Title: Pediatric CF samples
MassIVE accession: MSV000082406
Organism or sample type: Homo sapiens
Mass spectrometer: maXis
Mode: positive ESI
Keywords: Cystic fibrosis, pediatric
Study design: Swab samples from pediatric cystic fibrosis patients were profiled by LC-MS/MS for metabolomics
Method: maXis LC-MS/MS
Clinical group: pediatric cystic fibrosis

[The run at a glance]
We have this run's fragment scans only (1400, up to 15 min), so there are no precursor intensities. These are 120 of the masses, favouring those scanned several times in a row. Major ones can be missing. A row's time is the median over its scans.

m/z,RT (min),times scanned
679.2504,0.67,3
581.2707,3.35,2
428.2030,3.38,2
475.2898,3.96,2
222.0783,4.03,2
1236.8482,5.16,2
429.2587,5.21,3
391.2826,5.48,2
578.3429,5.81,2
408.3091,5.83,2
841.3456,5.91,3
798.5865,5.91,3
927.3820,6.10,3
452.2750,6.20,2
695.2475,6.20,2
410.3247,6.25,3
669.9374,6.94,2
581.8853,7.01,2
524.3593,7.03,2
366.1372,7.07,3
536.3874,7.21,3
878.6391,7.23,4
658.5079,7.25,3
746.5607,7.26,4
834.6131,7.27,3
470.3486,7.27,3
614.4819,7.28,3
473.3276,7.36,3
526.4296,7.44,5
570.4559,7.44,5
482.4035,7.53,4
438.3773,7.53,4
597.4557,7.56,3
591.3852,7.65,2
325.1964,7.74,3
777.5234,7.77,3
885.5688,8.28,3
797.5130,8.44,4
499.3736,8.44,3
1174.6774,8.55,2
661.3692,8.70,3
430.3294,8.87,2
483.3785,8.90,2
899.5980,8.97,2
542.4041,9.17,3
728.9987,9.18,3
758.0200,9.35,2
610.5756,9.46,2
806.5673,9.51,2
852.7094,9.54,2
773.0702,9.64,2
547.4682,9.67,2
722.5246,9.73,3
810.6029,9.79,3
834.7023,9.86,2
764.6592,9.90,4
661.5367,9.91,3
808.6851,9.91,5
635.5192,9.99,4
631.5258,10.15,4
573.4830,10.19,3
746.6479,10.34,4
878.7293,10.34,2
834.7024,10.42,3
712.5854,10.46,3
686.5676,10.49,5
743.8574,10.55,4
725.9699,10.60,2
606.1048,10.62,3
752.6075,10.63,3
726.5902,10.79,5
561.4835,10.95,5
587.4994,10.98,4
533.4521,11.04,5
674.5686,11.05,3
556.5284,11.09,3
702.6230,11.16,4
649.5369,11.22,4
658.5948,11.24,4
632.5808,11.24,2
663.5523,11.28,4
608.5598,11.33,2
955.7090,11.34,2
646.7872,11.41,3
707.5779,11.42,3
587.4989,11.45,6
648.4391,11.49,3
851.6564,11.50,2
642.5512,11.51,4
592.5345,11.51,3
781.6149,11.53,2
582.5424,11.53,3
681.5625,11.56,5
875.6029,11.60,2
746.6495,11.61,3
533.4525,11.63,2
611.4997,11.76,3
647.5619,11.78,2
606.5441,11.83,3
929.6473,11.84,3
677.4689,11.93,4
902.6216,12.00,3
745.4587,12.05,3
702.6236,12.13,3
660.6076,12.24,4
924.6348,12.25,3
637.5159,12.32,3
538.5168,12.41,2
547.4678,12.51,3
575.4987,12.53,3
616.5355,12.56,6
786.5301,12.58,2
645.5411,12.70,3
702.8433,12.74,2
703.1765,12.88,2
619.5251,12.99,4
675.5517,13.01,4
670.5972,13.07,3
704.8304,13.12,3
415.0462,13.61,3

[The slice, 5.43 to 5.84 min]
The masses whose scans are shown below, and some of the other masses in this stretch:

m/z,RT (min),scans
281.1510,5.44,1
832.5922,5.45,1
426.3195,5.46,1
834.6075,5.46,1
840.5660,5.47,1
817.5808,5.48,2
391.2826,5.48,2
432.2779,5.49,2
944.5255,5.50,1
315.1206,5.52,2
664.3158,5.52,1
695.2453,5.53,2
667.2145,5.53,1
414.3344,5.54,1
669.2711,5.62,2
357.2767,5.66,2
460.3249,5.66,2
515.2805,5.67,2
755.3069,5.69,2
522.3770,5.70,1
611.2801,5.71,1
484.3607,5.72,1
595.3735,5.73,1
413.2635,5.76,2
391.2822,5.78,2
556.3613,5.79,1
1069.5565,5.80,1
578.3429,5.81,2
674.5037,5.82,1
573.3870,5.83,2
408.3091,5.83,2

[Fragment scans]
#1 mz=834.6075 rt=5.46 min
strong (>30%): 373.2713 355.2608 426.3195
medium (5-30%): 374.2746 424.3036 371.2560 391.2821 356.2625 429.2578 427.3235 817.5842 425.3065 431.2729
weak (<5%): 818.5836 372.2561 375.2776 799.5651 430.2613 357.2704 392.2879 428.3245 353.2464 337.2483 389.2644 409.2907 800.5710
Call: The ion is C48H84NO10+. Likely class: Steroids and steroid derivatives.
Annotated peaks:
- 817.5842 = C48H81O10+
- 431.2729 = C33H35+
- 429.2578 = C33H33+
- 426.3195 = C24H44NO5+
- 424.3036 = C24H42NO5+
- 391.2821 = C24H39O4+
- 373.2713 = C24H37O3+
- 371.2560 = C24H35O3+
- 355.2608 = C24H35O2+

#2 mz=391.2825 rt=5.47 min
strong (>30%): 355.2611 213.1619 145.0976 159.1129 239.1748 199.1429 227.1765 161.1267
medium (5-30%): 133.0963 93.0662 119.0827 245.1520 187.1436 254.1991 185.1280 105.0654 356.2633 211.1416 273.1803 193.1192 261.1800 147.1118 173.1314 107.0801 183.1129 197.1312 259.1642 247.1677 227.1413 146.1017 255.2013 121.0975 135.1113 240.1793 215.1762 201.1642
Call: The ion is C24H39O4+. This scan alone may not settle the call. Much of the strong signal is not assigned to this ion.

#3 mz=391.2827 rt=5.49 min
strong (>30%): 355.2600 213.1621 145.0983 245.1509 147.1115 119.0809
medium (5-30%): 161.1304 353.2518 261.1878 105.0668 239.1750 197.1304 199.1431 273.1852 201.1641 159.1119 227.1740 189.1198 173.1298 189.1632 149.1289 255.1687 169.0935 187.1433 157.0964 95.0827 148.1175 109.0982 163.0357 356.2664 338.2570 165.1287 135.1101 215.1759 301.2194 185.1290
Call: The ion is C24H39O4+. Much of the strong signal is not assigned to this ion.

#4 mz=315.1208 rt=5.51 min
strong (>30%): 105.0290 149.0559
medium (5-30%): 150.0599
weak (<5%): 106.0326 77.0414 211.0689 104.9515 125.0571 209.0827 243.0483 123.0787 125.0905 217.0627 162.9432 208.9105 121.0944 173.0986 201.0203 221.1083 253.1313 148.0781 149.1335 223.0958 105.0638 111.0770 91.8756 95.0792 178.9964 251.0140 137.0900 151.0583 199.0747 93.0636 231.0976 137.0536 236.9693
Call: The ion is C18H19O5+. This scan alone may not settle the call. Much of the strong signal is not assigned to this ion.

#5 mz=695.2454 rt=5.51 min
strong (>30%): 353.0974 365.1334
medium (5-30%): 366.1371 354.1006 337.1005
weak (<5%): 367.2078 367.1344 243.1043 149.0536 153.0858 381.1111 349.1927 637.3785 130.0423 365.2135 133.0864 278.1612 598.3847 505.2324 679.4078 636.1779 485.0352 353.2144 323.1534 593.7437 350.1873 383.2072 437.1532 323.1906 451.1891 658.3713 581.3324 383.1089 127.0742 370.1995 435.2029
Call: Tentative formulas, best first: C28H43N2O18+ 0.10.

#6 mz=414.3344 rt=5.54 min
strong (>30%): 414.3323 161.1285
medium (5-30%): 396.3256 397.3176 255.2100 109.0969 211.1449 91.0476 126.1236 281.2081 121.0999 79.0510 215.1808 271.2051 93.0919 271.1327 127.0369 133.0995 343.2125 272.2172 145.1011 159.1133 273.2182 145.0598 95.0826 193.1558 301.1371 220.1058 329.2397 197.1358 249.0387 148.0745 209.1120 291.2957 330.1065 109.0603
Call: Small ions: 145.1011 C11H13+, 145.0598 C5H9N2O3+.

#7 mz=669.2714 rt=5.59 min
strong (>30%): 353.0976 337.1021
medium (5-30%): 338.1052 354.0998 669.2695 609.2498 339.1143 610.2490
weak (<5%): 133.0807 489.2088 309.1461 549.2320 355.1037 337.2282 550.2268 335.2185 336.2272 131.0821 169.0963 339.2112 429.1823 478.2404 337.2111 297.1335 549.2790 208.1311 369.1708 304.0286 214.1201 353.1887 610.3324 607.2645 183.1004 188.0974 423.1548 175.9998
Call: Tentative composition C30H46NaO15+.
Annotated peaks:
- 669.2695 = precursor
- 609.2498 = C28H42NaO13+
- 489.2088 = C24H34NaO9+

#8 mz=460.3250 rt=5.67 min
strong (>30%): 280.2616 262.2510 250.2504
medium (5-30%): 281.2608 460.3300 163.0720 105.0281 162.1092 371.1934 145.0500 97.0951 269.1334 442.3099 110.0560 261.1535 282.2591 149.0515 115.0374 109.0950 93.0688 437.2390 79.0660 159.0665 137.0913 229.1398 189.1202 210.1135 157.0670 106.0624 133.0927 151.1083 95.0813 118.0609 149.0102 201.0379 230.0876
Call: Tentative composition C24H46NO7+.

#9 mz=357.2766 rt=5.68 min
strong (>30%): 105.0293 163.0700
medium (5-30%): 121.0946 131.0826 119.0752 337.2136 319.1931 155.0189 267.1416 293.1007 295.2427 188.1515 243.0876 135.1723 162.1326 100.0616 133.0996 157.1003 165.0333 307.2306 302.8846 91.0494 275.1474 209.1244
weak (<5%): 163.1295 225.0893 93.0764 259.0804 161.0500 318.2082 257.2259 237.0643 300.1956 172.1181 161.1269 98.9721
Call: Tentative composition C24H37O2+. This scan alone may not settle the call. Much of the strong signal is not assigned to this ion.

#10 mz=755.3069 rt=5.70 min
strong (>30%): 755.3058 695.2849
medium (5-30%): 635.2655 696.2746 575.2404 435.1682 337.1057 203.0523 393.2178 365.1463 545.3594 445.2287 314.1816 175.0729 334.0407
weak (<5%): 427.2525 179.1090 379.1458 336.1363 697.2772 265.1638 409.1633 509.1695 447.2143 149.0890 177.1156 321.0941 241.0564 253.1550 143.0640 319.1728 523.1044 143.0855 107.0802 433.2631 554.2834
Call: Tentative composition C34H52NaO17+. This scan alone may not settle the call.
Annotated peaks:
- 755.3058 = precursor
- 695.2849 = C32H48NaO15+
- 523.1044 = C21H24NaO14+
- 509.1695 = C17H33O17+
- 445.2287 = C18H37O12+
- 435.1682 = C15H31O14+
- 427.2525 = C19H39O10+
- 409.1633 = C24H25O6+
- 336.1363 = C21H20O4+•
- 321.0941 = C14H18NaO7+
- 265.1638 = C12H25O6+
- 253.1550 = C16H22NaO+
- 203.0523 = C6H12NaO6+
- 175.0729 = C9H12NaO2+
- 143.0855 = C11H11+

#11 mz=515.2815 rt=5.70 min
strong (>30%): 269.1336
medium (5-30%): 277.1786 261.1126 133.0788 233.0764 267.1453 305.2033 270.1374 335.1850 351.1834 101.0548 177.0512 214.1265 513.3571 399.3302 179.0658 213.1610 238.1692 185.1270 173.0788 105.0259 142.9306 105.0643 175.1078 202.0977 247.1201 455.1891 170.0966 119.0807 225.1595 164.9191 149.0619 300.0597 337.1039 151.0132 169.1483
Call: Small ions: 170.0966 C12H12N+, 119.0807 C4H11N2O2+.

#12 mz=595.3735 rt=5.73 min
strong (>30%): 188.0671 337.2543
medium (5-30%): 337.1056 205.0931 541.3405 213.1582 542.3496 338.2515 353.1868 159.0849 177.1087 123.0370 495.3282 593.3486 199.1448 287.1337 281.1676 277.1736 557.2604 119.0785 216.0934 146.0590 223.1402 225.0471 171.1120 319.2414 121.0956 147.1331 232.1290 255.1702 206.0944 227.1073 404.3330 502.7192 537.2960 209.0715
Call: Tentatively Trp-CA, CC(CCC(=O)NC(Cc1c[nH]c2ccccc12)C(=O)O)C1CCC2C3C(O)CC4CC(O)CCC4(C)C3CC(O)C12C or a related isomer (C35H50N2O6, [M+H]+). Likely class: Steroids and steroid derivatives.
Annotated peaks:
- 542.3496 = C35H46N2O3+•
- 541.3405 = C35H45N2O3+
- 537.2960 = C31H41N2O6+
- 353.1868 = C21H25N2O3+
- 338.2515 = C16H36NO6+
- 319.2414 = C24H31+
- 277.1736 = C12H25N2O5+
- 255.1702 = C13H23N2O3+
- 213.1582 = C11H21N2O2+
- 171.1120 = C8H15N2O2+
- 146.0590 = C9H8NO+
Ranked candidates for C35H50N2O6 [M+H]+:
- Trp-CA, CC(CCC(=O)NC(Cc1c[nH]c2ccccc12)C(=O)O)C1CCC2C3C(O)CC4CC(O)CCC4(C)C3CC(O)C12C 22%
- none of these 78%

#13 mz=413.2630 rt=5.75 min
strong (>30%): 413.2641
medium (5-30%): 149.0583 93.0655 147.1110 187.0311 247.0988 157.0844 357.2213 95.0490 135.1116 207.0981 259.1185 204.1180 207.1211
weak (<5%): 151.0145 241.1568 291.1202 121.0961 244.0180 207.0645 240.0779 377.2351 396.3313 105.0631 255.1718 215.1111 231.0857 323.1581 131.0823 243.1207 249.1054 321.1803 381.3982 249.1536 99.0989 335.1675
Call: Tentative composition C24H38NaO4+. This ion alone may not settle the call.

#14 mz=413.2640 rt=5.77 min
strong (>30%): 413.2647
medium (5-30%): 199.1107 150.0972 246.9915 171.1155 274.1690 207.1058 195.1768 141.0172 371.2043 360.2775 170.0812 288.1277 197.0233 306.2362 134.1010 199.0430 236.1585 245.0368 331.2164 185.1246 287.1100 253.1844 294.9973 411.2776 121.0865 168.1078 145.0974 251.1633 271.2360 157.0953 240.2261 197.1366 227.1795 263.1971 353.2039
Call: The ion is C24H38NaO4+. This ion alone may not settle the call.

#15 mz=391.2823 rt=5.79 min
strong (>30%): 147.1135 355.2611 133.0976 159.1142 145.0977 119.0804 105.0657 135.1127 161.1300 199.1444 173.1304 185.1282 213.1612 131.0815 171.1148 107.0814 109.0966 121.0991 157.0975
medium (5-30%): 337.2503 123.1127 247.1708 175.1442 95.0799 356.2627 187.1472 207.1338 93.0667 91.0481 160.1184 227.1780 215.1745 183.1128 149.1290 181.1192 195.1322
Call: The ion is C24H39O4+. This scan alone may not settle the call. Much of the strong signal is not assigned to this ion.

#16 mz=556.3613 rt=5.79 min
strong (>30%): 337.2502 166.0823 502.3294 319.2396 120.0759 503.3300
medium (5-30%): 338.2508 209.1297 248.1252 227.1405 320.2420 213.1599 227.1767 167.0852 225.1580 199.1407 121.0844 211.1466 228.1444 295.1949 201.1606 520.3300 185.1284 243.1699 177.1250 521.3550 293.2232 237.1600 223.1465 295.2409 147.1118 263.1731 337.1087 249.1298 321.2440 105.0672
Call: [M+H]+ of C33H49NO6, probably Phe-CA, CC(CCC(=O)NC(Cc1ccccc1)C(=O)O)C1CCC2C3C(O)CC4CC(O)CCC4(C)C3CC(O)C12C. Likely class: Steroids and steroid derivatives.
Annotated peaks:
- 502.3294 = C33H44NO3+
- 337.2502 = C24H33O+
- 319.2396 = C24H31+
- 295.2409 = C22H31+
- 223.1465 = C17H19+
- 211.1466 = C16H19+
Ranked candidates for C33H49NO6 [M+H]+:
- Phe-CA, CC(CCC(=O)NC(Cc1ccccc1)C(=O)O)C1CCC2C3C(O)CC4CC(O)CCC4(C)C3CC(O)C12C 78%
- none of these 22%

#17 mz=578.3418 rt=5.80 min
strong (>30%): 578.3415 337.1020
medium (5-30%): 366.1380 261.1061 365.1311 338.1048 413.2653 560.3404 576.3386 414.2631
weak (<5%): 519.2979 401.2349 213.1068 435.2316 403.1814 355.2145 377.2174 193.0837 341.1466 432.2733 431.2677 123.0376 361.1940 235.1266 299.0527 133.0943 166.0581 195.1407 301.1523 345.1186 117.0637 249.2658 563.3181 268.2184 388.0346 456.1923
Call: Elutes with scan 16, and the two masses fit one molecule, C33H49NO6, as [M+H]+ there and [M+Na]+ here. The ion is then C33H49NNaO6+.

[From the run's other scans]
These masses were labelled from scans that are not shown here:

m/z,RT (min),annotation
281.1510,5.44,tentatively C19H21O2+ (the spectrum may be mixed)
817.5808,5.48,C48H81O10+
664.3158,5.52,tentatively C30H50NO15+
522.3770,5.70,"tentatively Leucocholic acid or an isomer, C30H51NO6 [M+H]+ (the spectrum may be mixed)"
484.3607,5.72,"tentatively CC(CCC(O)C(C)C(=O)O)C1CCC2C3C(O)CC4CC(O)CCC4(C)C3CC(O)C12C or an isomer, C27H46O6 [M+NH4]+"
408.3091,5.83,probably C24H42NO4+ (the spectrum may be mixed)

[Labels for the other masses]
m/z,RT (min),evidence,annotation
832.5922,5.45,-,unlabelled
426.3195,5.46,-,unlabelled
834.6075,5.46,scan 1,C48H84NO10+
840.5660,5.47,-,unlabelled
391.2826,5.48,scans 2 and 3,probably C24H39O4+ (the spectrum may be mixed)
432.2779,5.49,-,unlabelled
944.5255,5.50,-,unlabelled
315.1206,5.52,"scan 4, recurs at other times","probably C18H19O5+ (the spectrum may be mixed) (perhaps background, or a peak's tail)"
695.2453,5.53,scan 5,unlabelled
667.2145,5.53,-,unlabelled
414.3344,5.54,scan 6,unlabelled
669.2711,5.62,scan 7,tentatively C30H46NaO15+
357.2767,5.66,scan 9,tentatively C24H37O2+ (the spectrum may be mixed)
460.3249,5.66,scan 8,tentatively C24H46NO7+
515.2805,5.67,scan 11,unlabelled
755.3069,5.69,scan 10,tentatively C34H52NaO17+
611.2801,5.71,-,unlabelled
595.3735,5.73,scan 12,"tentatively Trp-CA or an isomer, C35H50N2O6 [M+H]+"
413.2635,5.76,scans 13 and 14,tentatively C24H38NaO4+
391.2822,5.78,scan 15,probably C24H39O4+ (the spectrum may be mixed)
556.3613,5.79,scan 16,"likely Phe-CA, C33H49NO6 [M+H]+"
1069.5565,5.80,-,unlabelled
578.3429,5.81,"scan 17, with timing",probably [M+Na]+ of the molecule that gives 556.3613 (likely Phe-CA)
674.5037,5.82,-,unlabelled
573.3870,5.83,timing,probably [M+NH4]+ of the molecule that gives 556.3613 (likely Phe-CA)

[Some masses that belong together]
- At 5.79 min, 3 masses probably come from one molecule, likely Phe-CA (C33H49NO6): 556.3613 [M+H]+, 578.3429 [M+Na]+ and 573.3870 [M+NH4]+.